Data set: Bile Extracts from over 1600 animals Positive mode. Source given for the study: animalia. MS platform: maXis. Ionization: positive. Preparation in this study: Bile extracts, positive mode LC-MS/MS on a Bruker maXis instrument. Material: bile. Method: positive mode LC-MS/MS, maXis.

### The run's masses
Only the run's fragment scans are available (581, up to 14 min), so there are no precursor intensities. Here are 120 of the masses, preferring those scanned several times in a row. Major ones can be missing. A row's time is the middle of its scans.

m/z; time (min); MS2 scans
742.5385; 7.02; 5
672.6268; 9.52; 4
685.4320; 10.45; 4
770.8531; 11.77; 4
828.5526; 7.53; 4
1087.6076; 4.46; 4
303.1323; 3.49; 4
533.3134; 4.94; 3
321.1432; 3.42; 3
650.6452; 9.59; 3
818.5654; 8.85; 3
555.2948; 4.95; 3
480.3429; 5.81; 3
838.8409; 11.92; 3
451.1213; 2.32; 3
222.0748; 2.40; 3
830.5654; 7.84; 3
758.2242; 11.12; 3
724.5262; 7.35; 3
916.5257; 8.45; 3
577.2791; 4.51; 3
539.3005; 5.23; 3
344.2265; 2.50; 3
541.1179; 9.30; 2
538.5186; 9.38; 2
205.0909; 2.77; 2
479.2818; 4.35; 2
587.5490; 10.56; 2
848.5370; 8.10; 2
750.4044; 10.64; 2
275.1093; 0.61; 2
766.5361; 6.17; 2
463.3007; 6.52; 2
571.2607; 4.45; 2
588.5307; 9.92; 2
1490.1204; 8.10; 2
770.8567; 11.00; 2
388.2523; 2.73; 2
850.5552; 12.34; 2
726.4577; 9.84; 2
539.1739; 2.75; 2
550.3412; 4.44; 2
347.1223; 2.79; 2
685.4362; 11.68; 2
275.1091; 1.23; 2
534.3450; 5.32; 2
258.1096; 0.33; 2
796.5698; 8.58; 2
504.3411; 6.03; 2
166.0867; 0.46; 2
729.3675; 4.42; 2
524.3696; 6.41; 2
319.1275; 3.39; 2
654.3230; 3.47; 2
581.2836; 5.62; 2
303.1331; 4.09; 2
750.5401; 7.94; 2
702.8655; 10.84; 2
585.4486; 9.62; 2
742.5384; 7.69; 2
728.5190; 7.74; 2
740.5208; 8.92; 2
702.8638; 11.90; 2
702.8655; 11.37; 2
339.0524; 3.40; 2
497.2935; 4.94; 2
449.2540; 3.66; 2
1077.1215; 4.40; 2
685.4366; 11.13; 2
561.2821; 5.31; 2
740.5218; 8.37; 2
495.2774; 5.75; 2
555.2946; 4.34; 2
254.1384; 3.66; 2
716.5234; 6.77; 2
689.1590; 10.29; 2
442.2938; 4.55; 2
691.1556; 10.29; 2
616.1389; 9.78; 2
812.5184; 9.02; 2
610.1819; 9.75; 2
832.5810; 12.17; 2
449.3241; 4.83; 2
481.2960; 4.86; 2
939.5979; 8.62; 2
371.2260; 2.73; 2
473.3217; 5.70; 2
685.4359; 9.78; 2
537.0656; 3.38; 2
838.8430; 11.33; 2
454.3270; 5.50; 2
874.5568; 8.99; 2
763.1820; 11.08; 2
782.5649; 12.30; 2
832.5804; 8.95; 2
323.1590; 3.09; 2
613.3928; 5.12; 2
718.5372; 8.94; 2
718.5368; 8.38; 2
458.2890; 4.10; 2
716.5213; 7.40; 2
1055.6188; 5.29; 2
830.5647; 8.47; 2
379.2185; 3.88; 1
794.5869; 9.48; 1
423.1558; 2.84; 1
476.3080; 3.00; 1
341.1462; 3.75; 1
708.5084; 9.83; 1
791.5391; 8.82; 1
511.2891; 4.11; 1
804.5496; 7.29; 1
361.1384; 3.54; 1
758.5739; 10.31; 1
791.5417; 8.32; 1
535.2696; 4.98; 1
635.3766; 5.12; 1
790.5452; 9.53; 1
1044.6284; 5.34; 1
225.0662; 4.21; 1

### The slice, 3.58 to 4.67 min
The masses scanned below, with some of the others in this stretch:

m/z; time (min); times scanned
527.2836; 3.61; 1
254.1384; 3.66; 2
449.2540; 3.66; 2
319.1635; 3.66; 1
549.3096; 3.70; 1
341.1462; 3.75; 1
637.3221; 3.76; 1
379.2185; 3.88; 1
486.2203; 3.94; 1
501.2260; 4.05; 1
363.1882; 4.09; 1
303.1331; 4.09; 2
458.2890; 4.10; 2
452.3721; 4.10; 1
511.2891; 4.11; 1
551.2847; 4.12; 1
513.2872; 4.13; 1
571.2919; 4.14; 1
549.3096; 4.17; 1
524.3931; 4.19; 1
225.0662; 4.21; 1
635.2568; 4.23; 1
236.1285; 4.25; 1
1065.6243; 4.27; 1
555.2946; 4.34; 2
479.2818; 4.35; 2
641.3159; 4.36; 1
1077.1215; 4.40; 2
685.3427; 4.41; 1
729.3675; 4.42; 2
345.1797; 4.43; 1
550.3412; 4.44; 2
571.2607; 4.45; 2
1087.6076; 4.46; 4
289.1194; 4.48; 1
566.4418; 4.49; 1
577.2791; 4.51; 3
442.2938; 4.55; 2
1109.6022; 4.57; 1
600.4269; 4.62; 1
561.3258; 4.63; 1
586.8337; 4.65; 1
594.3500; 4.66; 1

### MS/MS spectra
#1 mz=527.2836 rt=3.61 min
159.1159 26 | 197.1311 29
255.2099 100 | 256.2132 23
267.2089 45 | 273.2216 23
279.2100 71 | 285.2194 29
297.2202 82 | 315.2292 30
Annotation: Ion C27H43O10+, likely [M+H]+ of C27H42O10; structure open. Estimated probability 0.88. Class: Steroids and steroid derivatives.
Fragment ions: 315.2292: C21H31O2+; 297.2202: C21H29O+; 285.2194: C20H29O+; 279.2100: C21H27+; 273.2216: C19H29O+; 267.2089: C20H27+; 255.2099: C19H27+; 197.1311: C15H17+; 159.1159: C12H15+

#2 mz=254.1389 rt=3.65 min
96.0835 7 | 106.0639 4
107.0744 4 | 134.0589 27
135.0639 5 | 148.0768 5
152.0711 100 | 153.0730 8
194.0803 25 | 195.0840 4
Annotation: Ion C13H20NO4+, likely [M+H]+ of C13H19NO4; structure open. Estimated probability 0.89.
Fragment ions: 194.0803: C10H12NO3+ (loss of C3H8O); 152.0711: C8H10NO2+ (loss of C5H10O2); 148.0768: C9H10NO+ (loss of C4H10O3); 134.0589: C8H8NO+ (loss of C5H12O3)

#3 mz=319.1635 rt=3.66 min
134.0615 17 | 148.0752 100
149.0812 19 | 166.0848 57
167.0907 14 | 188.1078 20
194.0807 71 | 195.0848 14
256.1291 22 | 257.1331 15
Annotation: Ion C17H23N2O4+, likely [M+H]+ of C17H22N2O4; structure open. Estimated probability 0.84.
Fragment ions: 194.0807: C10H12NO3+ (loss of C7H11NO); 188.1078: C12H14NO+ (loss of C5H9NO3); 166.0848: C9H12NO2+ (loss of C8H11NO2); 148.0752: C9H10NO+ (loss of C8H13NO3)

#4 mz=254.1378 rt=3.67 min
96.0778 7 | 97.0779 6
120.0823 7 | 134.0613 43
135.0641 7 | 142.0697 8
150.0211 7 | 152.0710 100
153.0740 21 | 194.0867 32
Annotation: Ion C13H20NO4+, likely [M+H]+ of C13H19NO4; structure open. Estimated probability 0.91.
Fragment ions: 152.0710: C8H10NO2+ (loss of C5H10O2); 134.0613: C8H8NO+ (loss of C5H12O3)
Structure candidates for C13H19NO4 [M+H]+, most likely first: 0.32 Hantzsch ester, CCOC(=O)C1=C(C)NC(C)=C(C(=O)OCC)C1; 0.03 CCCC(=O)OCc1cnc(C)c(O)c1COC (in silico); 0.65 none of these

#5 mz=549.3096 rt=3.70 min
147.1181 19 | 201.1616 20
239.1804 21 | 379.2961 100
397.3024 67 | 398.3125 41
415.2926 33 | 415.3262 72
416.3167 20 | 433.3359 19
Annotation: Tentative composition C27H49O9S+. This scan alone may not settle the call.

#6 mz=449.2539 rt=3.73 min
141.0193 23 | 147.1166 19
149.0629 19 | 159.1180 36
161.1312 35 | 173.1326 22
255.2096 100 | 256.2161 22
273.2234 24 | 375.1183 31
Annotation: Tentative composition C25H37O7+. Estimated probability 0.84.
Fragment ions: 273.2234: C19H29O+ (loss of C6H8O6); 255.2096: C19H27+ (loss of C6H10O7); 173.1326: C13H17+; 161.1312: C12H17+; 159.1180: C12H15+; 147.1166: C11H15+; 141.0193: C6H5O4+

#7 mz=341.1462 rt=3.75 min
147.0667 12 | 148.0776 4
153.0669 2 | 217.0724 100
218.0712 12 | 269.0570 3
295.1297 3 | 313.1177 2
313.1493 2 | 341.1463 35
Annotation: Ion C17H22N2NaO4+, likely [M+Na]+ of C17H22N2O4; structure open. Another ion of the same compound would help confirm this. Estimated probability 0.77.

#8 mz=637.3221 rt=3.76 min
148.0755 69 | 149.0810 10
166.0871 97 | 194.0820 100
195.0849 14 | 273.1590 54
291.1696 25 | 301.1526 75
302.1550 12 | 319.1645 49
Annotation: Comes out with scan 7, and the two masses fit one molecule, C17H22N2O4, as [M+Na]+ there and [2M+H]+ here. The ion is then C34H45N4O8+.
Fragment ions: 319.1645: C17H23N2O4+; 291.1696: C16H23N2O3+; 273.1590: C16H21N2O2+; 194.0820: C10H12NO3+; 166.0871: C9H12NO2+; 148.0755: C9H10NO+

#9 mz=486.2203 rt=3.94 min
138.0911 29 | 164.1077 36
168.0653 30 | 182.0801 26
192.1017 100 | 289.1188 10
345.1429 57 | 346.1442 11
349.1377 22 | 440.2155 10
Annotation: Ion C25H32N3O7+, likely [M+H]+ of C25H31N3O7; structure open. Estimated probability 0.73.
Fragment ions: 440.2155: C24H30N3O5+ (loss of CH2O2); 349.1377: C17H21N2O6+ (loss of C8H11NO); 345.1429: C18H21N2O5+ (loss of C7H11NO2); 289.1188: C15H17N2O4+ (loss of C10H15NO3); 192.1017: C11H14NO2+; 182.0801: C9H12NO3+; 168.0653: C8H10NO3+; 164.1077: C10H14NO+; 138.0911: C8H12NO+

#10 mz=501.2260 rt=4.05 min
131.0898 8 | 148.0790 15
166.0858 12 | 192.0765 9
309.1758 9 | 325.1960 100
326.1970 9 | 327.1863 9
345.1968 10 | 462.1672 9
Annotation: Ion formula C26H38NaO6S+; adduct and structure open. Another ion of the same compound would help confirm this. Estimated probability 0.96.
Fragment ions: 325.1960: C20H30NaS+ (loss of C6H8O6); 131.0898: C7H15S+

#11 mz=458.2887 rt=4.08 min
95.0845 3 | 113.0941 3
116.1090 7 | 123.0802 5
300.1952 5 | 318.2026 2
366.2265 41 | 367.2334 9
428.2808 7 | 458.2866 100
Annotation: Tentative composition C27H40NO5+. This scan alone may not settle the call. Estimated probability 0.79.
Fragment ions: 458.2866: C27H40NO5+ precursor; 428.2808: C26H38NO4+ (loss of CH2O); 366.2265: C20H32NO5+ (loss of C7H8); 300.1952: C19H26NO2+ (loss of C8H14O3); 123.0802: C8H11O+; 95.0845: C7H11+

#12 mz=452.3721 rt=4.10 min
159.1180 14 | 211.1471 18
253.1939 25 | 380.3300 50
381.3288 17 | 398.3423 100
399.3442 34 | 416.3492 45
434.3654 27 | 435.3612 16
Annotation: Tentative composition C27H50NO4+. This scan alone may not settle the call. Estimated probability 0.83.
Fragment ions: 434.3654: C27H48NO3+ (loss of H2O); 416.3492: C27H46NO2+ (loss of 2 H2O); 398.3423: C27H44NO+ (loss of 3 H2O); 380.3300: C27H42N+; 211.1471: C16H19+; 159.1180: C12H15+

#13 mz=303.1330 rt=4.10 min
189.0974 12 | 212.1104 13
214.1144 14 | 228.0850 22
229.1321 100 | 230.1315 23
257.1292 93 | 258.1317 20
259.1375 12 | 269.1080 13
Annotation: Ion C16H19N2O4+, likely [M+H]+ of C16H18N2O4; structure open. Estimated probability 0.73.
Fragment ions: 257.1292: C15H17N2O2+ (loss of CH2O2); 229.1321: C14H17N2O+ (loss of C2H2O3)

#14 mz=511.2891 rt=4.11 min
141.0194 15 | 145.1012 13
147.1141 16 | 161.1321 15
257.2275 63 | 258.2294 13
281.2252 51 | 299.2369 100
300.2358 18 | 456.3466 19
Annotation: Ion C27H43O9+, likely [M+H]+ of C27H42O9; structure open. Estimated probability 0.86. Class: Steroids and steroid derivatives.
Fragment ions: 299.2369: C21H31O+; 281.2252: C21H29+; 257.2275: C19H29+; 161.1321: C12H17+; 145.1012: C11H13+; 141.0194: C6H5O4+

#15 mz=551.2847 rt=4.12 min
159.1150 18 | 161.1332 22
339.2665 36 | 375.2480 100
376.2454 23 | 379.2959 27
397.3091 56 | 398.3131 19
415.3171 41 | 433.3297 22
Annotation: Tentative composition C27H44NaO10+. This scan alone may not settle the call. Estimated probability 0.78.
Fragment ions: 375.2480: C21H36NaO4+ (loss of C6H8O6); 161.1332: C12H17+

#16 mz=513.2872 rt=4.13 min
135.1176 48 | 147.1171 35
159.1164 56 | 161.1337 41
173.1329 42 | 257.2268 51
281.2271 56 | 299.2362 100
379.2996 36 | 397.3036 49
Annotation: Ion formula C27H45O7S+; adduct and structure open. This scan alone may not settle the call. Estimated probability 0.93.
Fragment ions: 379.2996: C24H43OS+ (loss of C3H2O6); 299.2362: C21H31O+; 173.1329: C13H17+; 161.1337: C12H17+; 159.1164: C12H15+; 147.1171: C11H15+; 135.1176: C10H15+

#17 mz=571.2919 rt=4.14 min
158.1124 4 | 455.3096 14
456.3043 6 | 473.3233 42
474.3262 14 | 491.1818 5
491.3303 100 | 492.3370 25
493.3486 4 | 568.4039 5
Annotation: Ion C27H48NaO9S+, likely [M+Na]+ of C27H48O9S; structure open. Estimated probability 0.94. Class: Steroids and steroid derivatives.
Fragment ions: 491.3303: C27H48NaO6+ (loss of SO3); 473.3233: C27H46NaO5+ (loss of H2O4S)

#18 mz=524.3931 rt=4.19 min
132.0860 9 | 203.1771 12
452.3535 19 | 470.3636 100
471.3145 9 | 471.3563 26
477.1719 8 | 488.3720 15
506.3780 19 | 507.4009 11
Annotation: Tentative composition C30H54NO6+. Estimated probability 0.76.
Fragment ions: 488.3720: C30H50NO4+ (loss of 2 H2O); 470.3636: C30H48NO3+ (loss of 3 H2O); 452.3535: C30H46NO2+

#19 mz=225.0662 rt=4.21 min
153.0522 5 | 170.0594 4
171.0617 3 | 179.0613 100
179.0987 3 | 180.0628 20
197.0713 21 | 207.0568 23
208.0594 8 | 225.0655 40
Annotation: [M+H]+ of C13H8N2O2. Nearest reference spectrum phenazine-1-carboxylic acid, O=C(O)c1cccc2nc3ccccc3nc12; the fit is partial, so an isomer is as likely.
Fragment ions: 225.0655: C13H9N2O2+ precursor; 207.0568: C13H7N2O+ (loss of H2O); 197.0713: C12H9N2O+ (loss of CO); 179.0613: C12H7N2+ (loss of CH2O2); 170.0594: C11H8NO+ (loss of C2HNO)

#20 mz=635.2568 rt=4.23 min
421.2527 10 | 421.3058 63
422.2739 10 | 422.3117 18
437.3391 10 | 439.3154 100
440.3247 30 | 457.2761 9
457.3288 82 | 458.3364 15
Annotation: Tentative composition C27H48NaO11S2+. This scan alone may not settle the call. Much of the strong signal is not assigned to this ion.

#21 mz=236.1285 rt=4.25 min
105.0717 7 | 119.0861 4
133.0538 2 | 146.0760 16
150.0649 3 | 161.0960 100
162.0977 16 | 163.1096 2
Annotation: Tentative composition C13H18NO3+. Estimated probability 0.77.
Fragment ions: 161.0960: C11H13O+ (loss of C2H5NO2)

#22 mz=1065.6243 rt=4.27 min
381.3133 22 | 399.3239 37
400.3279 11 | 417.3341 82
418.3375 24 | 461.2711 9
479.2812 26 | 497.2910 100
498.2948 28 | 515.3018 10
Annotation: Ion formula C54H97O16S2+; adduct and structure open. Estimated probability 1.00. Class: Steroids and steroid derivatives.
Fragment ions: 417.3341: C27H45O3+; 399.3239: C27H43O2+; 381.3133: C27H41O+
Structure candidates for C27H48O8S [2M+H]+, most likely first: 0.24 5b-Cyprinol sulfate, CC(CCCC(CO)COS(=O)(=O)O)C1CCC2C3C(O)CC4CC(O)CCC4(C)C3CC(O)C12C; 0.07 CC(CCCC(CO)COS(=O)(=O)O)C1CCC2C3C(O)CC4CC(O)CCC4(C)C3C(O)CC12C; 0.03 CC(CCCC(C)(O)COS(=O)(=O)O)C1CCC2C3C(O)CC4CC(O)CCC4(C)C3CC(O)C12C; 0.66 none of these

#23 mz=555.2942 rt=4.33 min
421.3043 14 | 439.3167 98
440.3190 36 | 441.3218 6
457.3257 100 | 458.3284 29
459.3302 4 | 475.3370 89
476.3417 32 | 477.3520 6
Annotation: Ion formula C27H48NaO8S+; adduct and structure open. Estimated probability 1.00. Class: Steroids and steroid derivatives.
Fragment ions: 475.3370: C27H48NaO5+ (loss of SO3); 457.3257: C27H46NaO4+ (loss of H2O4S); 439.3167: C24H48NaO3S+ (loss of C3O5)

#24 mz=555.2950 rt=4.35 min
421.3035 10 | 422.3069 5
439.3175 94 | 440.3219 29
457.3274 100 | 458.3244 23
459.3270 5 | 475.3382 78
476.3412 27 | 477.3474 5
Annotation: Ion formula C27H48NaO8S+; adduct and structure open. Estimated probability 1.00. Class: Steroids and steroid derivatives.
Fragment ions: 475.3382: C27H48NaO5+ (loss of SO3); 457.3274: C27H46NaO4+ (loss of H2O4S); 439.3175: C24H48NaO3S+ (loss of C3O5)

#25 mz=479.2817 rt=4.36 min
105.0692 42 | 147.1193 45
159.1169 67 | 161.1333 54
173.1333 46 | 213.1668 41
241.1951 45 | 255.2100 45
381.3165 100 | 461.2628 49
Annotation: Tentative composition C27H43O5S+. Estimated probability 0.84.
Fragment ions: 381.3165: C27H41O+ (loss of H2O4S); 255.2100: C19H27+; 241.1951: C18H25+; 213.1668: C13H25S+; 173.1333: C13H17+; 161.1333: C12H17+; 159.1169: C12H15+; 147.1193: C8H19S+; 105.0692: C8H9+

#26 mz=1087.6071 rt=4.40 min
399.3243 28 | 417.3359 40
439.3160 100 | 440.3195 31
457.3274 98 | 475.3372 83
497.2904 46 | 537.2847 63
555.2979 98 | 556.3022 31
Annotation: Ion formula C54H96NaO16S2+; adduct and structure open. Estimated probability 0.97. Class: Steroids and steroid derivatives.

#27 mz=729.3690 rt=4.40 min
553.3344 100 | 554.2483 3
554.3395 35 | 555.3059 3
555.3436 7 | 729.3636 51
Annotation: Losses from the precursor: C6H8O6 to 553.3344. No formula scored well. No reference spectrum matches.

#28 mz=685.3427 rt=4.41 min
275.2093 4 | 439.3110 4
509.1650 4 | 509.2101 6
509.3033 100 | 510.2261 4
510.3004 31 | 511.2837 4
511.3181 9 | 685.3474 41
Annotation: Tentative composition C32H55NNaO11S+. The selected precursor is its M+1 isotope peak. Estimated probability 0.63.

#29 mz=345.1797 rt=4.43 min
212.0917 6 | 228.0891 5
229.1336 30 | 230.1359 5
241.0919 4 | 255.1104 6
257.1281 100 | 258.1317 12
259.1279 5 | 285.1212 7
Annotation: Ion C19H25N2O4+, likely [M+H]+ of C19H24N2O4; structure open. Estimated probability 0.78.
Fragment ions: 285.1212: C16H17N2O3+ (loss of C3H8O); 257.1281: C15H17N2O2+ (loss of C4H8O2); 255.1104: C15H15N2O2+ (loss of C4H10O2); 229.1336: C14H17N2O+ (loss of C5H8O3); 212.0917: C10H14NO4+ (loss of C9H11N)
Structure candidates for C19H24N2O4 [M+H]+, most likely first: 0.10 CCC1NC2CC3(C(=O)N(OC)c4ccccc43)C3OCC2C1C3O; 0.10 Cc1c(CC(=O)O)c(=O)c2cccc(N3CCOCC3)c2n1C(C)C; 0.03 Cc1c(CC(=O)O)c(=O)c2cc(N3CCOCC3)ccc2n1C(C)C; 0.77 none of these

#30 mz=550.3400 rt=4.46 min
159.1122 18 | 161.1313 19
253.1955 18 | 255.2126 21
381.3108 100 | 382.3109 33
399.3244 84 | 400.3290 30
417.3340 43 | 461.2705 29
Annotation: Ion formula C27H52NO8S+; adduct and structure open.

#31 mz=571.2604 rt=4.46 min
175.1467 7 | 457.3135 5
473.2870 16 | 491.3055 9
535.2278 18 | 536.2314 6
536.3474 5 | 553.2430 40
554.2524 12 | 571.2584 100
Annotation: Losses from the precursor: SO3 to 491.3055, H3PO4 to 473.2870. No formula scored well. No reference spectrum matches.

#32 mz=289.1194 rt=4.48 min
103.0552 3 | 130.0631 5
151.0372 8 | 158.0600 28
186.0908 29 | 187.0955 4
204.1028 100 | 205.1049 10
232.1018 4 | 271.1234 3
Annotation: Ranked ion formulas (unconfirmed): C12H21N2O4S+, score 0.18. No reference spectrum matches.

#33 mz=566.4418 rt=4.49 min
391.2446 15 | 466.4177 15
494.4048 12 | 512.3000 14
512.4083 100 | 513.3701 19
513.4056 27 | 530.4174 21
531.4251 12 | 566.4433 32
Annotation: Tentative composition C33H60NO6+. Estimated probability 0.56.
Fragment ions: 566.4433: C33H60NO6+ precursor; 530.4174: C33H56NO4+ (loss of 2 H2O); 512.4083: C33H54NO3+ (loss of 3 H2O)

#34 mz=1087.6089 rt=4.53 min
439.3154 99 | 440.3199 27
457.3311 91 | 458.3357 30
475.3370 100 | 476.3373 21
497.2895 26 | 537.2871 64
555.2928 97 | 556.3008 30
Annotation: Ion formula C54H96NaO16S2+; adduct and structure open. Estimated probability 0.97. Class: Steroids and steroid derivatives.
Fragment ions: 439.3154: C27H44NaO3+

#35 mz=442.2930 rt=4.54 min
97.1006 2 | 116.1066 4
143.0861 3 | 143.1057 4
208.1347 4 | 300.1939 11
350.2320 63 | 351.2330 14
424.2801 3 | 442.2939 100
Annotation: Ranked ion formulas (unconfirmed): C27H40NO4+, score 0.88. If C27H40NO4+: assigned ions: 424.2801 C27H38NO3+, 350.2320 C20H32NO4+, 300.1939 C19H26NO2+, 208.1347 C12H18NO2+, 143.1057 C8H15O2+, 143.0861 C11H11+, 116.1066 C6H14NO+. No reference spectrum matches.

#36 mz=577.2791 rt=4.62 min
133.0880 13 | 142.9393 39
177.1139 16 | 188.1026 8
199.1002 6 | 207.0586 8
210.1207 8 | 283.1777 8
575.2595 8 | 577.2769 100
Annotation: Ion formula C29H46NaO8S+; adduct and structure open. Another ion of the same compound would help confirm this. Estimated probability 0.91.
Fragment ions: 577.2769: C29H46NaO8S+ precursor; 142.9393: C2NaO4S+

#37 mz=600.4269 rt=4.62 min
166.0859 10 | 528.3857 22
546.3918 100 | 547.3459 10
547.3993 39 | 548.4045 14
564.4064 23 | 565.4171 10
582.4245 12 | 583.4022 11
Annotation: Losses from the precursor: NH3 to 583.4022, 2 H2O to 564.4064, 3 H2O to 546.3918. No formula scored well. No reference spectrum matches.

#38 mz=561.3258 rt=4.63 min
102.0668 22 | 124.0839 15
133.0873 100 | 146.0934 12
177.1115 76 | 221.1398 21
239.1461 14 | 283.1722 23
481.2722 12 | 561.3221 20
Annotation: Tentative composition C28H50NO8S+. The selected precursor is its M+1 isotope peak. Estimated probability 0.64.

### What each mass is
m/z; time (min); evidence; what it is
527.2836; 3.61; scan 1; probably C27H42O10 [M+H]+
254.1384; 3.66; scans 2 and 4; probably C13H19NO4 [M+H]+
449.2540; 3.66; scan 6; tentatively C25H37O7+
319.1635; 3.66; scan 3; probably C17H22N2O4 [M+H]+
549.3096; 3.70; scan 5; tentatively C27H49O9S+
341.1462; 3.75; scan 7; probably C17H22N2O4 [M+Na]+
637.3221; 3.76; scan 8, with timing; probably [2M+H]+ of the molecule that gives 341.1462 (C17H22N2O4)
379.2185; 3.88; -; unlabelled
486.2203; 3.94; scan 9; probably C25H31N3O7 [M+H]+
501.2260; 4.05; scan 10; probably C26H38NaO6S+
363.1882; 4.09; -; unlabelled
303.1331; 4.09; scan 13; probably C16H18N2O4 [M+H]+
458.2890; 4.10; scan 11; tentatively C27H40NO5+
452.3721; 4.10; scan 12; tentatively C27H50NO4+
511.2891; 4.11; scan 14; probably C27H42O9 [M+H]+
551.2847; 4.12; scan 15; tentatively C27H44NaO10+
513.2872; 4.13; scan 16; probably C27H45O7S+
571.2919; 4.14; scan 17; probably C27H48O9S [M+Na]+
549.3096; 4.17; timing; probably [M+H]+ of the molecule that gives 571.2919 (C27H48O9S)
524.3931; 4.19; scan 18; tentatively C30H54NO6+
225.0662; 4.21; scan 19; tentatively phenazine-1-carboxylic acid or an isomer, C13H8N2O2 [M+H]+
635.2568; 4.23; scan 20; tentatively C27H48NaO11S2+ (the spectrum may be mixed)
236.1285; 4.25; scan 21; tentatively C13H18NO3+
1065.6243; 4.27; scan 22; C54H97O16S2+
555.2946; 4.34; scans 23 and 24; C27H48NaO8S+
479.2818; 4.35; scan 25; tentatively C27H43O5S+
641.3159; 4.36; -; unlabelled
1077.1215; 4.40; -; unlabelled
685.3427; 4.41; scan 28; perhaps an isotope peak of C32H55NNaO11S+
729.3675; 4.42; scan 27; unlabelled
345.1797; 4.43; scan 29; probably C19H24N2O4 [M+H]+
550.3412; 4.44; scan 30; probably C27H52NO8S+
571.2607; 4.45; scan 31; unlabelled
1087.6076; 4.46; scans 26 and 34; C54H96NaO16S2+
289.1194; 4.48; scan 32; unlabelled
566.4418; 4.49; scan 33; tentatively C33H60NO6+
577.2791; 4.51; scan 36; probably C29H46NaO8S+
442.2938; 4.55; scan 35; unlabelled
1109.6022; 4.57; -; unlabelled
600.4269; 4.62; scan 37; unlabelled
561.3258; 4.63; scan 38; perhaps an isotope peak of C28H50NO8S+
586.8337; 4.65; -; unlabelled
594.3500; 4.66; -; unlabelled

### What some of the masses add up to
- At 3.75 min, 2 masses probably come from one molecule, C17H22N2O4: 341.1462 [M+Na]+ and 637.3221 [2M+H]+.
- At 4.14 min, 2 masses probably come from one molecule, C27H48O9S: 571.2919 [M+Na]+ and 549.3096 [M+H]+.